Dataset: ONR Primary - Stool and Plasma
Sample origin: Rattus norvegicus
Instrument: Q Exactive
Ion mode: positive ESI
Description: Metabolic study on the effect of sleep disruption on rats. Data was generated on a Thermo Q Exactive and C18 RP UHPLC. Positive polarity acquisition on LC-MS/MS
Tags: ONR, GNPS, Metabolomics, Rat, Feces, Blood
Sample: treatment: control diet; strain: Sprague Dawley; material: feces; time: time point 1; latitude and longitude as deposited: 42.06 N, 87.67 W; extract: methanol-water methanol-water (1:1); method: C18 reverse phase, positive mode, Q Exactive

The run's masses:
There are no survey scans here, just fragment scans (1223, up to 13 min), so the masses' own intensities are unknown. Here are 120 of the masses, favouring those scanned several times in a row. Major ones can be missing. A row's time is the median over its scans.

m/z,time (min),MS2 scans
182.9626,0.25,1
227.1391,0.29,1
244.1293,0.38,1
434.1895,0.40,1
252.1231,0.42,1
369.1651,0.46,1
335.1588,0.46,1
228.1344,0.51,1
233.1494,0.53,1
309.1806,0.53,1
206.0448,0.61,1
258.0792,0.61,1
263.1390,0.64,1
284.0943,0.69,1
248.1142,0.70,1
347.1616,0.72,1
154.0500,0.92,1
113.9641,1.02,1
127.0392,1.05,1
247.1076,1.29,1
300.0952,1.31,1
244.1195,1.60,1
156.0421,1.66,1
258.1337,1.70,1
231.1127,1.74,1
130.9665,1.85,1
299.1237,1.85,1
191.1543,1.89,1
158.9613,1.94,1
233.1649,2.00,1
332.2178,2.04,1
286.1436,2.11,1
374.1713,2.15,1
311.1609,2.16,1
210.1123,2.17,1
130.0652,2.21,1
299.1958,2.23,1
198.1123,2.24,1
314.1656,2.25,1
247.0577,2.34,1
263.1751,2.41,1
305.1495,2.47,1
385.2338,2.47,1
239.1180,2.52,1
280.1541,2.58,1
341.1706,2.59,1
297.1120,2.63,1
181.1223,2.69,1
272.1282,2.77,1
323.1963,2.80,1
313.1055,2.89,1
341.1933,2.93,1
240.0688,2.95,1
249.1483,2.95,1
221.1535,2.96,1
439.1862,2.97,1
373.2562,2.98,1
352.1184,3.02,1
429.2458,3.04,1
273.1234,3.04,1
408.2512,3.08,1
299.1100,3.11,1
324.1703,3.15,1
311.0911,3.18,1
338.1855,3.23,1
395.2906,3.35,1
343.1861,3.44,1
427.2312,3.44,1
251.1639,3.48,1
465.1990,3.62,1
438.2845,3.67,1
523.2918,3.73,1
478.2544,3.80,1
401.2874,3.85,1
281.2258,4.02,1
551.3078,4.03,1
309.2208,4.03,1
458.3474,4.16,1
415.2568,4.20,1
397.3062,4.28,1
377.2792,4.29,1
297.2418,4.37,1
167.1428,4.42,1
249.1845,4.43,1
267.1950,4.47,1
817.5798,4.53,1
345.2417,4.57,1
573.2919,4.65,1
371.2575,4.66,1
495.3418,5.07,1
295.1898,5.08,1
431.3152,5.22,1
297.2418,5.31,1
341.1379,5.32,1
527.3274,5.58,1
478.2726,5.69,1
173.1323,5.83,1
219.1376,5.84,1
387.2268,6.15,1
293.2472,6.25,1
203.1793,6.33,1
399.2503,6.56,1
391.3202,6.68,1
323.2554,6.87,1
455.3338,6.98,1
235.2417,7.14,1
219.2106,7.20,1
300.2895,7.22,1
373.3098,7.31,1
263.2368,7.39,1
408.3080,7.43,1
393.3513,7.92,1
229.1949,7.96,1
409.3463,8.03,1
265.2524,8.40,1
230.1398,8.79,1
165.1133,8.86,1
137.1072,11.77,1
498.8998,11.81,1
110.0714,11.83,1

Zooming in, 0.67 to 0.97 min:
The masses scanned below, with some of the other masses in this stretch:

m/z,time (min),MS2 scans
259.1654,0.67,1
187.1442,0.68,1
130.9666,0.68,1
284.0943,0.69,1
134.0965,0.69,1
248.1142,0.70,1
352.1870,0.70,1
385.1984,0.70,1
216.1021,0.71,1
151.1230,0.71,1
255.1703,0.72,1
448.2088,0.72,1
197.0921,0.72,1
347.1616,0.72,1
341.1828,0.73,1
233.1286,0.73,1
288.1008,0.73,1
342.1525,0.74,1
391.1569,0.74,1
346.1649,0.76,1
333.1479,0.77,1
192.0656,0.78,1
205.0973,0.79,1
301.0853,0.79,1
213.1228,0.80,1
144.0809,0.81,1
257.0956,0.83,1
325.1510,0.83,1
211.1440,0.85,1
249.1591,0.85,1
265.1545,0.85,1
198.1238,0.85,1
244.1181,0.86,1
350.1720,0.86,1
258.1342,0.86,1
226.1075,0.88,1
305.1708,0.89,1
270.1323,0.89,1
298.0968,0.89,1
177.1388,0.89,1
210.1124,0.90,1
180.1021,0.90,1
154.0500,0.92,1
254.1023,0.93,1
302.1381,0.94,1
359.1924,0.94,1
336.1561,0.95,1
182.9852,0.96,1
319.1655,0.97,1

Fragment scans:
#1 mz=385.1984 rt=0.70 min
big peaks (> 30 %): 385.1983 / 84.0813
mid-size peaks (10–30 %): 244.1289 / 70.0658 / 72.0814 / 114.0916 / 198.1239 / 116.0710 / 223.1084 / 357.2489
Small ions: 116.0710 C5H10NO2+, 114.0916 C6H12NO+, 84.0813 C5H10N+, 72.0814 C4H10N+, 70.0658 C4H8N+. Often a marker: 84.0813 (lysine or pipecolate immonium), 70.0658 (proline immonium); isomers are possible. No confident formula. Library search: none.

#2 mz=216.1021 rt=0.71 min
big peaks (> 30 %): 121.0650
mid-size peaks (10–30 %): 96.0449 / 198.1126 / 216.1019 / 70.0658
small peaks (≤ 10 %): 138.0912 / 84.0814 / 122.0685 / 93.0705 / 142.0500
Ion formula probably C13H14NO2+.
Peak assignments:
- 216.1019 = precursor
- 121.0650 = C8H9O+ (C5H5NO lost)
- 96.0449 = C5H6NO+
- 84.0814 = C5H10N+
- 70.0658 = C4H8N+

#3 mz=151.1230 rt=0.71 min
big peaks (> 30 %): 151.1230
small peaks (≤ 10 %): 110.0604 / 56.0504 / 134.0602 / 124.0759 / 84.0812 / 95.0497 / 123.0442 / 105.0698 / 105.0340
Composition C9H15N2+; not identified further. This scan alone may not settle the call.

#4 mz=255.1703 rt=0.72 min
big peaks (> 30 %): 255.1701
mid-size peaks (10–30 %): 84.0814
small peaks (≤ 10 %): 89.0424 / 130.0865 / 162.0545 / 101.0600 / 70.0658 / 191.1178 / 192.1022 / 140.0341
Ion formula probably C13H23N2O3+.
Chance of each structure for C13H22N2O3 [M+H]+:
- 2-amino-6-(3-cyclobut-2-en-1-ylpropanoylamino)hexanoic acid, NC(CCCCNC(=O)CCC1C=CC1)C(=O)O (7%)
- C#CCCCCC(=O)NC(CCCCN)C(=O)O (in silico) (4%)
- other (89%)
Peak assignments:
- 255.1701 = precursor
- 192.1022 = C11H14NO2+
- 191.1178 = C11H15N2O+
- 140.0341 = C6H6NO3+
- 130.0865 = C6H12NO2+
- 101.0600 = C5H9O2+
- 84.0814 = C5H10N+
- 70.0658 = C4H8N+

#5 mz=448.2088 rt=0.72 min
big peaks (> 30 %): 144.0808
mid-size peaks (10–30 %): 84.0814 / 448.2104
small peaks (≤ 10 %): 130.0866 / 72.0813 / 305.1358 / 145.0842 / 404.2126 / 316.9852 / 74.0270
Small ions: 144.0808 C10H10N+, 130.0866 C6H12NO2+, 84.0814 C5H10N+, 72.0813 C4H10N+. Often a marker: 84.0814 (lysine or pipecolate immonium); isomers are possible. No confident formula. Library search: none.

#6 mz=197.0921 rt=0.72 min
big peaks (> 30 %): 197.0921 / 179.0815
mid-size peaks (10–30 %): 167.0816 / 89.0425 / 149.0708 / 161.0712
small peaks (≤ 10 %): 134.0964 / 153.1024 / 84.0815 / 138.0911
Ion formula probably C9H13N2O3+.
Peak assignments:
- 197.0921 = precursor
- 179.0815 = C9H11N2O2+ (H2O lost)
- 167.0816 = C8H11N2O2+ (CH2O lost)
- 161.0712 = C9H9N2O+ (2 H2O lost)
- 153.1024 = C8H13N2O+ (CO2 lost)
- 149.0708 = C8H9N2O+ (CH4O2 lost)
- 138.0911 = C8H12NO+ (CHNO2 lost)
- 84.0815 = C5H10N+

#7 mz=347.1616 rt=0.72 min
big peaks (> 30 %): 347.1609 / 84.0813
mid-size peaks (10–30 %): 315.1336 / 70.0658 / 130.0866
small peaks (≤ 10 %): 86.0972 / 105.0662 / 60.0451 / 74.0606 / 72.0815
Small ions: 130.0866 C6H12NO2+, 105.0662 C3H9N2O2+, 86.0972 C5H12N+, 84.0813 C5H10N+, 74.0606 C3H8NO+, 72.0815 C4H10N+, 70.0658 C4H8N+, 60.0451 C2H6NO+. Often a marker: 86.0972 (leucine or isoleucine immonium), 84.0813 (lysine or pipecolate immonium), 70.0658 (proline immonium); isomers are possible. No confident formula. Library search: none.

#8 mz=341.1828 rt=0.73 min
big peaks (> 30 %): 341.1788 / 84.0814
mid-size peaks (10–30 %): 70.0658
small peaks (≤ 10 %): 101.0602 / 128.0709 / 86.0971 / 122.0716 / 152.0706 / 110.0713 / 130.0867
Small ions: 152.0706 C8H10NO2+, 130.0867 C6H12NO2+, 128.0709 C6H10NO2+, 122.0716 C6H8N3+, 110.0713 C5H8N3+, 101.0602 C5H9O2+, 86.0971 C5H12N+, 84.0814 C5H10N+, 70.0658 C4H8N+. Often a marker: 110.0713 (histidine immonium), 86.0971 (leucine or isoleucine immonium), 84.0814 (lysine or pipecolate immonium); isomers are possible. No confident formula. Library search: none.

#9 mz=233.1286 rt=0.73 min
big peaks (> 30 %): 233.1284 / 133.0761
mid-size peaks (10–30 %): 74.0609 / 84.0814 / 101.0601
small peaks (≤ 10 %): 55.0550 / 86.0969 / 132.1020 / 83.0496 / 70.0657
Ion formula probably C13H17N2O2+. This scan alone may not settle the call.
Peak assignments:
- 233.1284 = precursor
- 133.0761 = C8H9N2+
- 101.0601 = C5H9O2+
- 86.0969 = C5H12N+
- 84.0814 = C5H10N+
- 83.0496 = C5H7O+
- 74.0609 = C3H8NO+
- 70.0657 = C4H8N+
- 55.0550 = C4H7+

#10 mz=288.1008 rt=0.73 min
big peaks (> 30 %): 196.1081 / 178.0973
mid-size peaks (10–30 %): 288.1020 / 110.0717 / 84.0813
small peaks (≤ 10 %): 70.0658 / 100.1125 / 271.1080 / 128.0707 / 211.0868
Ranked ion formulas (unconfirmed): C11H18N3O4S+, score 0.63. The first would be C11H17N3O4S as [M+H]+. Assuming C11H18N3O4S+: assigned ions: 196.1081 C9H14N3O2+, 178.0973 C9H12N3O+, 128.0707 C6H10NO2+, 110.0717 C5H8N3+, 100.1125 C6H14N+, 84.0813 C5H10N+, 70.0658 C4H8N+. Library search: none.

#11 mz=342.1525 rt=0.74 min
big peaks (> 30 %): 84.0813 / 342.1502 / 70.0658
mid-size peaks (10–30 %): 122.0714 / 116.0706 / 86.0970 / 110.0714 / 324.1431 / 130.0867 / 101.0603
Precursor loses H2O to 324.1431. Small ions: 130.0867 C6H12NO2+, 122.0714 C6H8N3+, 116.0706 C5H10NO2+, 110.0714 C5H8N3+, 101.0603 C5H9O2+, 86.0970 C5H12N+, 84.0813 C5H10N+, 70.0658 C4H8N+. Often a marker: 110.0714 (histidine immonium), 86.0970 (leucine or isoleucine immonium), 84.0813 (lysine or pipecolate immonium); isomers are possible. Ranked ion formulas (unconfirmed): C12H20N7O5+, score 0.19. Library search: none.

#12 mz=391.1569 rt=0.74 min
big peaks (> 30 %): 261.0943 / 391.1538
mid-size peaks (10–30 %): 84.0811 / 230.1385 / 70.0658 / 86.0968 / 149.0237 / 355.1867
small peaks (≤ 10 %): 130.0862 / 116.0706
Small ions: 116.0706 C5H10NO2+, 86.0968 C5H12N+, 84.0811 C5H10N+, 70.0658 C4H8N+. Often a marker: 84.0811 (lysine or pipecolate immonium); isomers are possible. No confident formula. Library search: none.

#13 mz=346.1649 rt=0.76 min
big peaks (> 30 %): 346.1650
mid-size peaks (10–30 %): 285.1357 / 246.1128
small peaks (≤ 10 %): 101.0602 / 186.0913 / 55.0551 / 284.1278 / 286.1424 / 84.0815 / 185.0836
Ranked ion formulas (unconfirmed): C19H24NO5+, score 0.82. Assuming C19H24NO5+: fragments: 284.1278 C17H18NO3+, 246.1128 C14H16NO3+, 186.0913 C12H12NO+, 101.0602 C5H9O2+, 84.0815 C5H10N+, 55.0551 C4H7+. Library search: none.

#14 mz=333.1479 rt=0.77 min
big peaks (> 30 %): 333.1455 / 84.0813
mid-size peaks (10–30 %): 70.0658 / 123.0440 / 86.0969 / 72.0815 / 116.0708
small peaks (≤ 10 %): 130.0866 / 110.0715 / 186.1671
Small ions: 130.0866 C6H12NO2+, 116.0708 C5H10NO2+, 110.0715 C5H8N3+, 86.0969 C5H12N+, 84.0813 C5H10N+, 72.0815 C4H10N+, 70.0658 C4H8N+. Often a marker: 110.0715 (histidine immonium), 86.0969 (leucine or isoleucine immonium), 84.0813 (lysine or pipecolate immonium); isomers are possible. No confident formula. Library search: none.

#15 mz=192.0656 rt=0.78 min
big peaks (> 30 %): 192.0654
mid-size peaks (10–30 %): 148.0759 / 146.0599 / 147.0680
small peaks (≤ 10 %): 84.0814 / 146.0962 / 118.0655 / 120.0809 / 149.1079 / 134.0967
Ion C10H10NO3+, likely [M+H]+ of C10H9NO3; structure open.
Peak assignments:
- 192.0654 = precursor
- 148.0759 = C9H10NO+ (CO2 lost)
- 147.0680 = C9H9NO+•
- 146.0599 = C9H8NO+ (CH2O2 lost)
- 120.0809 = C8H10N+ (C2O3 lost)
- 118.0655 = C8H8N+ (C2H2O3 lost)

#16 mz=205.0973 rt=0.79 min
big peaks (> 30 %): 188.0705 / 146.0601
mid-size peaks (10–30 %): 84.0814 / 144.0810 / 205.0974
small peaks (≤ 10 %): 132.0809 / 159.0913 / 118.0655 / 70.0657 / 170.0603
Putatively Tryptophan (C11H12N2O2, [M+H]+): NC(Cc1c[nH]c2ccccc12)C(=O)O The spectrum does not separate it from O=C(O)CNCc1c[nH]c2ccccc12.
Peak assignments:
- 205.0974 = precursor
- 188.0705 = C11H10NO2+ (NH3 lost)
- 170.0603 = C11H8NO+ (H2O + NH3 lost)
- 159.0913 = C10H11N2+ (CH2O2 lost)
- 146.0601 = C9H8NO+ (C2H5NO lost)
- 144.0810 = C10H10N+ (CH3NO2 lost)
- 132.0809 = C9H10N+ (C2H3NO2 lost)
- 118.0655 = C8H8N+ (C3H5NO2 lost)

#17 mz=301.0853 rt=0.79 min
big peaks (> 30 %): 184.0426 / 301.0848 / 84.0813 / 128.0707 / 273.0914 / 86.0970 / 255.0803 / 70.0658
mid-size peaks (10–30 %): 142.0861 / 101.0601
Ion C12H17N2O5S+, likely [M+H]+ of C12H16N2O5S; structure open.
Peak assignments:
- 301.0848 = precursor
- 273.0914 = C11H17N2O4S+ (CO lost)
- 255.0803 = C11H15N2O3S+ (CH2O2 lost)
- 184.0426 = C8H10NO2S+
- 142.0861 = C7H12NO2+
- 128.0707 = C6H10NO2+
- 101.0601 = C5H9O2+
- 86.0970 = C5H12N+
- 84.0813 = C5H10N+
- 70.0658 = C4H8N+

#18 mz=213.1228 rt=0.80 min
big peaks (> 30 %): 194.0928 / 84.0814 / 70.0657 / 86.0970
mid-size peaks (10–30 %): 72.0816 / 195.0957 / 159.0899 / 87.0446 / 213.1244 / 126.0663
Ion formula probably C10H17N2O3+.
Peak assignments:
- 213.1244 = precursor
- 87.0446 = C4H7O2+
- 86.0970 = C5H12N+
- 84.0814 = C5H10N+
- 72.0816 = C4H10N+
- 70.0657 = C4H8N+

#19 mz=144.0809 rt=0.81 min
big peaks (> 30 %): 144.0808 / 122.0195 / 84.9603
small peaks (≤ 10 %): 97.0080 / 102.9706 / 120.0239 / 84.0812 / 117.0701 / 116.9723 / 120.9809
Ion formula probably C10H10N+. Possibly formed in the source. Much of the strong signal is not assigned to this ion.

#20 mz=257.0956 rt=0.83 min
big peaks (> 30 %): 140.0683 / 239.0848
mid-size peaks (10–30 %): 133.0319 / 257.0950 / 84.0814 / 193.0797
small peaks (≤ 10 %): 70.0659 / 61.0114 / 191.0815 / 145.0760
Precursor loses H2O to 239.0848, CH2O2 + H2O to 193.0797. Small ions: 84.0814 C5H10N+, 70.0659 C4H8N+. Often a marker: 84.0814 (lysine or pipecolate immonium); isomers are possible. No confident formula. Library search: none.

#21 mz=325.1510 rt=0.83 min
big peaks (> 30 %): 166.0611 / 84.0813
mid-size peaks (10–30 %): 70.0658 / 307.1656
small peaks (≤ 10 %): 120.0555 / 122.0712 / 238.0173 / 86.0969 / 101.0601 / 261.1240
Small ions: 122.0712 C6H8N3+, 120.0555 C6H6N3+, 101.0601 C5H9O2+, 86.0969 C5H12N+, 84.0813 C5H10N+, 70.0658 C4H8N+. Often a marker: 84.0813 (lysine or pipecolate immonium), 70.0658 (proline immonium); isomers are possible. No confident formula. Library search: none.

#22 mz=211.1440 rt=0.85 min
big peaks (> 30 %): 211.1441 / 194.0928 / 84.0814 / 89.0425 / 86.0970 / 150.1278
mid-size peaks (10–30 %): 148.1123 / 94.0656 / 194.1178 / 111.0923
Composition C11H19N2O2+; not identified further.
Peak assignments:
- 211.1441 = precursor
- 194.1178 = C11H16NO2+ (NH3 lost)
- 150.1278 = C10H16N+ (CH3NO2 lost)
- 148.1123 = C10H14N+ (CH5NO2 lost)
- 111.0923 = C6H11N2+
- 94.0656 = C6H8N+
- 86.0970 = C5H12N+
- 84.0814 = C5H10N+

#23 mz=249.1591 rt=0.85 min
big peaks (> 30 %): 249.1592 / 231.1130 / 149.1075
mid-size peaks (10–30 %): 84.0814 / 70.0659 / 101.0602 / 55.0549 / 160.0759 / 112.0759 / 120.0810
Small ions: 149.1075 C9H13N2+, 120.0810 C8H10N+, 112.0759 C6H10NO+, 101.0602 C5H9O2+, 84.0814 C5H10N+, 70.0659 C4H8N+, 55.0549 C4H7+. Often a marker: 120.0810 (phenylalanine immonium), 84.0814 (lysine or pipecolate immonium), 70.0659 (proline immonium); isomers are possible. No confident formula. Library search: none.

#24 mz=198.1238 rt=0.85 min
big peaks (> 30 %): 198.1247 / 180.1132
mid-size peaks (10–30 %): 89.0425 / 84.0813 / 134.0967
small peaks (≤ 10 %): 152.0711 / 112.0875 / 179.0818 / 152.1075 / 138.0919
Ion C9H16N3O2+, likely [M+H]+ of C9H15N3O2; structure open.
Chance of each structure for C9H15N3O2 [M+H]+:
- O=C(O)CCCNCCc1cnc[nH]1 (in silico) (19%)
- other (81%)
Peak assignments:
- 198.1247 = precursor
- 180.1132 = C9H14N3O+ (H2O lost)
- 152.0711 = C8H10NO2+ (CH6N2 lost)
- 138.0919 = C8H12NO+ (CH4N2O lost)
- 112.0875 = C5H10N3+ (C4H6O2 lost)
- 84.0813 = C5H10N+

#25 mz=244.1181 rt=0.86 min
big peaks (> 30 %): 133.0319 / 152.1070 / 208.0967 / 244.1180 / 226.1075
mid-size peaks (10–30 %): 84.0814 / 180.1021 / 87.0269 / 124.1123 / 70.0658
Ion formula probably C11H18NO5+. Another ion of the same compound would help confirm this.
Peak assignments:
- 244.1180 = precursor
- 226.1075 = C11H16NO4+ (H2O lost)
- 208.0967 = C11H14NO3+ (2 H2O lost)
- 180.1021 = C10H14NO2+ (CH2O2 + H2O lost)
- 152.1070 = C9H14NO+ (C2H4O4 lost)
- 124.1123 = C8H14N+
- 84.0814 = C5H10N+
- 70.0658 = C4H8N+

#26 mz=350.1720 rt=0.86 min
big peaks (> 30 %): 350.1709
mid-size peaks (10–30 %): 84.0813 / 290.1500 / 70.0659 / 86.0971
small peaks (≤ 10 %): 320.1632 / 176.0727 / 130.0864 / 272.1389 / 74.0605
Precursor loses CH2O to 320.1632. Small ions: 130.0864 C6H12NO2+, 86.0971 C5H12N+, 84.0813 C5H10N+, 74.0605 C3H8NO+, 70.0659 C4H8N+. Often a marker: 86.0971 (leucine or isoleucine immonium), 84.0813 (lysine or pipecolate immonium), 70.0659 (proline immonium); isomers are possible. No confident formula. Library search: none.

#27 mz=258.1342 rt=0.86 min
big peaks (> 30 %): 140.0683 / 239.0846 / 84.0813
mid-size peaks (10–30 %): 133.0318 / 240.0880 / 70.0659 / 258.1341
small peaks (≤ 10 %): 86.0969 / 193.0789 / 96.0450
Small ions: 96.0450 C5H6NO+, 86.0969 C5H12N+, 84.0813 C5H10N+, 70.0659 C4H8N+. Often a marker: 84.0813 (lysine or pipecolate immonium), 70.0659 (proline immonium); isomers are possible. No confident formula. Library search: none.

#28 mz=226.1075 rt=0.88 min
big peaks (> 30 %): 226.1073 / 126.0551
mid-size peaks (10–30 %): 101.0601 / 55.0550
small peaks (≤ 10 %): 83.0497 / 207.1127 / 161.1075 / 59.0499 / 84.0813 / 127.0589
Ion C11H16NO4+, likely [M+H]+ of C11H15NO4; structure open.
Chance of each structure for C11H15NO4 [M+H]+:
- 5-(3-hydroxy-2-methyl-4-oxo-1-pyridinyl)pentanoic acid, Cc1c(O)c(=O)ccn1CCCCC(=O)O (17%)
- Cc1cc(O)cc(=O)n1CCCCC(=O)O (in silico) (6%)
- other (77%)
Peak assignments:
- 226.1073 = precursor
- 126.0551 = C6H8NO2+
- 101.0601 = C5H9O2+
- 83.0497 = C5H7O+
- 55.0550 = C4H7+

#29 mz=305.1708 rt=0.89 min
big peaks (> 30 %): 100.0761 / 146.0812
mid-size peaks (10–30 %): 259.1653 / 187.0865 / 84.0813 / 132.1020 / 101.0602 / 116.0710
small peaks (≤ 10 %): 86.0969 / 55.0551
Ion C13H25N2O6+, likely [M+H]+ of C13H24N2O6; structure open. Class: Carboxylic acids and derivatives.
Chance of each structure for C13H24N2O6 [M+H]+:
- CCC(C)C(NC(=O)C(NC(C)C(=O)O)C(C)O)C(=O)O (in silico) (5%)
- CCC(C)C(NC(=O)C(C)NC(C(=O)O)C(C)O)C(=O)O (in silico) (5%)
- other (90%)
Peak assignments:
- 259.1653 = C12H23N2O4+ (CH2O2 lost)
- 187.0865 = C11H11N2O+
- 146.0812 = C6H12NO3+
- 132.1020 = C6H14NO2+
- 116.0710 = C5H10NO2+
- 101.0602 = C5H9O2+
- 100.0761 = C5H10NO+
- 86.0969 = C5H12N+
- 84.0813 = C5H10N+
- 55.0551 = C4H7+

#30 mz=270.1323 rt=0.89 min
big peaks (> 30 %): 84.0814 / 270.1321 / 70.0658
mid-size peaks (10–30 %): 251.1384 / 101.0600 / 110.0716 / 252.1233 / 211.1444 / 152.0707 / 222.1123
Precursor loses H2O to 252.1233. Ranked ion formulas (unconfirmed): C13H20NO5+, score 0.82. The first would be C13H19NO5 as [M+H]+. Assuming C13H20NO5+: assigned ions: 252.1233 C13H18NO4+, 222.1123 C12H16NO3+, 152.0707 C8H10NO2+, 101.0600 C5H9O2+, 84.0814 C5H10N+, 70.0658 C4H8N+. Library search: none.

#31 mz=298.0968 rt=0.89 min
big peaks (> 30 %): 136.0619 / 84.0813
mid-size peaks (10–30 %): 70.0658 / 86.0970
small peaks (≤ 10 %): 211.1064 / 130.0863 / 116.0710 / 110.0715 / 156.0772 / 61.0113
Likely 5'-methylthioadenosine, CSCC1OC(n2cnc3c(N)ncnc32)C(O)C1O (C11H15N5O3S, [M+H]+). Class: 5'-deoxyribonucleosides.
Chance of each structure for C11H15N5O3S [M+H]+:
- 5'-methylthioadenosine, CSCC1OC(n2cnc3c(N)ncnc32)C(O)C1O (83%)
- other (17%)
Peak assignments:
- 156.0772 = C6H10N3O2+
- 136.0619 = C5H6N5+ protonated adenine
- 130.0863 = C6H12NO2+
- 116.0710 = C5H10NO2+
- 110.0715 = C5H8N3+
- 86.0970 = C5H12N+
- 84.0813 = C5H10N+
- 70.0658 = C4H8N+
- 61.0113 = C2H5S+

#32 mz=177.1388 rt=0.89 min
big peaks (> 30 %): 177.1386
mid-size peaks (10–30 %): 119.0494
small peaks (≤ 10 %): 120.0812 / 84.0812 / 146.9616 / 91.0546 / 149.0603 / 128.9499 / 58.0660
Ion formula probably C11H17N2+. Another ion of the same compound would help confirm this.

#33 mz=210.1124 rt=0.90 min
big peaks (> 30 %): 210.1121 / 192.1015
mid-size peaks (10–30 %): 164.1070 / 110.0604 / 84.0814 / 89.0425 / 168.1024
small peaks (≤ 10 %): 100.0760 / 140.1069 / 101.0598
Composition C11H16NO3+; not identified further.
Peak assignments:
- 210.1121 = precursor
- 192.1015 = C11H14NO2+ (H2O lost)
- 168.1024 = C9H14NO2+ (C2H2O lost)
- 164.1070 = C10H14NO+ (CH2O2 lost)
- 140.1069 = C8H14NO+ (C3H2O2 lost)
- 110.0604 = C6H8NO+
- 101.0598 = C5H9O2+
- 100.0760 = C5H10NO+
- 84.0814 = C5H10N+

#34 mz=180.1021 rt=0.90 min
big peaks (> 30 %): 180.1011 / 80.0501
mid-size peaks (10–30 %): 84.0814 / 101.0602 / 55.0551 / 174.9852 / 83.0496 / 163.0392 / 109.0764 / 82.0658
Ion formula probably C10H14NO2+.
Chance of each structure for C10H14NO2 [M]+:
- carboxybutylpyridinium, O=C(O)CCCC[n+]1ccccc1 (9%)
- 4-pyridin-1-ium-1-ylpentanoic acid, CC(CCC(=O)O)[n+]1ccccc1 (6%)
- other (85%)
Peak assignments:
- 180.1011 = precursor
- 101.0602 = C5H9O2+ (C5H5N lost)
- 84.0814 = C5H10N+ (C5H4O2 lost)
- 83.0496 = C5H7O+ (C5H7NO lost)
- 82.0658 = C5H8N+ (C5H6O2 lost)
- 80.0501 = C5H6N+
- 55.0551 = C4H7+

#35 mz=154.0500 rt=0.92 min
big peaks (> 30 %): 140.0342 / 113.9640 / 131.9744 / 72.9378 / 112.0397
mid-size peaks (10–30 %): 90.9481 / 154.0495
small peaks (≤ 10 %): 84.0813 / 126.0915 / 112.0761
Ion C7H8NO3+, likely [M+H]+ of C7H7NO3; structure open. Much of the strong signal is not assigned to this ion.

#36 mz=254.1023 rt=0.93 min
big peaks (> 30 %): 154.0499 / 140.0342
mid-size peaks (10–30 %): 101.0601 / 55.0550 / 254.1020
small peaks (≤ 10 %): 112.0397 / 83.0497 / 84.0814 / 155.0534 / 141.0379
Composition C12H16NO5+; not identified further.
Peak assignments:
- 254.1020 = precursor
- 154.0499 = C7H8NO3+
- 140.0342 = C6H6NO3+
- 112.0397 = C5H6NO2+
- 101.0601 = C5H9O2+
- 84.0814 = C5H10N+
- 83.0497 = C5H7O+
- 55.0550 = C4H7+

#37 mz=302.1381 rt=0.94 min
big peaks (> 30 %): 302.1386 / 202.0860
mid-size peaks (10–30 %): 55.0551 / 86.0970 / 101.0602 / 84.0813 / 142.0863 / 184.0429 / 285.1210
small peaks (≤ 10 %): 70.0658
Ion formula probably C17H20NO4+. This spectrum alone may not be enough to confirm it.
Chance of each structure for C17H19NO4 [M+H]+:
- CC(=O)C(=Cc1ccc2c(c1)OCO2)C(=O)N1CCCCC1 (in silico) (11%)
- other (89%)
Peak assignments:
- 302.1386 = precursor
- 202.0860 = C12H12NO2+
- 142.0863 = C7H12NO2+
- 101.0602 = C5H9O2+
- 86.0970 = C5H12N+
- 84.0813 = C5H10N+
- 70.0658 = C4H8N+
- 55.0551 = C4H7+

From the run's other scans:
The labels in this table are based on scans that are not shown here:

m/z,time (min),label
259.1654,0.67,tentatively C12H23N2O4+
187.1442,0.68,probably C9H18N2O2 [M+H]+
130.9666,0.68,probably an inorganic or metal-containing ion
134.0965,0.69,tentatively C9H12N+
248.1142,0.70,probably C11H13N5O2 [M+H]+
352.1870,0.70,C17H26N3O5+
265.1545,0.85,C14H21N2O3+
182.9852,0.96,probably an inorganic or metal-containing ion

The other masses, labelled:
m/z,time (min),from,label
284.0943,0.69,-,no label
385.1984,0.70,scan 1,no label
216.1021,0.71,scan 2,tentatively C13H14NO2+
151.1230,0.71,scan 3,probably C9H15N2+
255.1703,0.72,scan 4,tentatively C13H23N2O3+
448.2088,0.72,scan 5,no label
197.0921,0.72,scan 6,tentatively C9H13N2O3+
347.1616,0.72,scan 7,no label
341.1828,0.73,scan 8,no label
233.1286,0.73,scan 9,tentatively C13H17N2O2+
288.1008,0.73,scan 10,no label
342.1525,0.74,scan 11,no label
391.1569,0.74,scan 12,no label
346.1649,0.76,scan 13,no label
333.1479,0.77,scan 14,no label
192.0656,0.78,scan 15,probably C10H9NO3 [M+H]+
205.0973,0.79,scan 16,"putatively Tryptophan or an isomer, C11H12N2O2 [M+H]+"
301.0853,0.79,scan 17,probably C12H16N2O5S [M+H]+
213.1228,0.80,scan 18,tentatively C10H17N2O3+
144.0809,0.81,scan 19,tentatively C10H10N+ (the spectrum may be mixed)
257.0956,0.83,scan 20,no label
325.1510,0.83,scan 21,no label
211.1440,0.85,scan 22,C11H19N2O2+
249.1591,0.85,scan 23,no label
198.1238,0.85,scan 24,probably C9H15N3O2 [M+H]+
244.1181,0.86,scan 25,tentatively C11H18NO5+
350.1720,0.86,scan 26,no label
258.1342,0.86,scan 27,no label
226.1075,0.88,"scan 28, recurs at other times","probably C11H15NO4 [M+H]+ (perhaps background, or a peak's tail)"
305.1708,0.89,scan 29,probably C13H24N2O6 [M+H]+
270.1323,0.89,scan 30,no label
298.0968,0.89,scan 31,"likely 5'-methylthioadenosine, C11H15N5O3S [M+H]+"
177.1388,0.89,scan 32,tentatively C11H17N2+
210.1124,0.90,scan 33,C11H16NO3+
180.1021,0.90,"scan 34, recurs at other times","tentatively C10H14NO2+ (perhaps background, or a peak's tail)"
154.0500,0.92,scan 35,probably C7H7NO3 [M+H]+ (the spectrum may be mixed)
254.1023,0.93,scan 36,C12H16NO5+
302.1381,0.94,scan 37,tentatively C17H20NO4+
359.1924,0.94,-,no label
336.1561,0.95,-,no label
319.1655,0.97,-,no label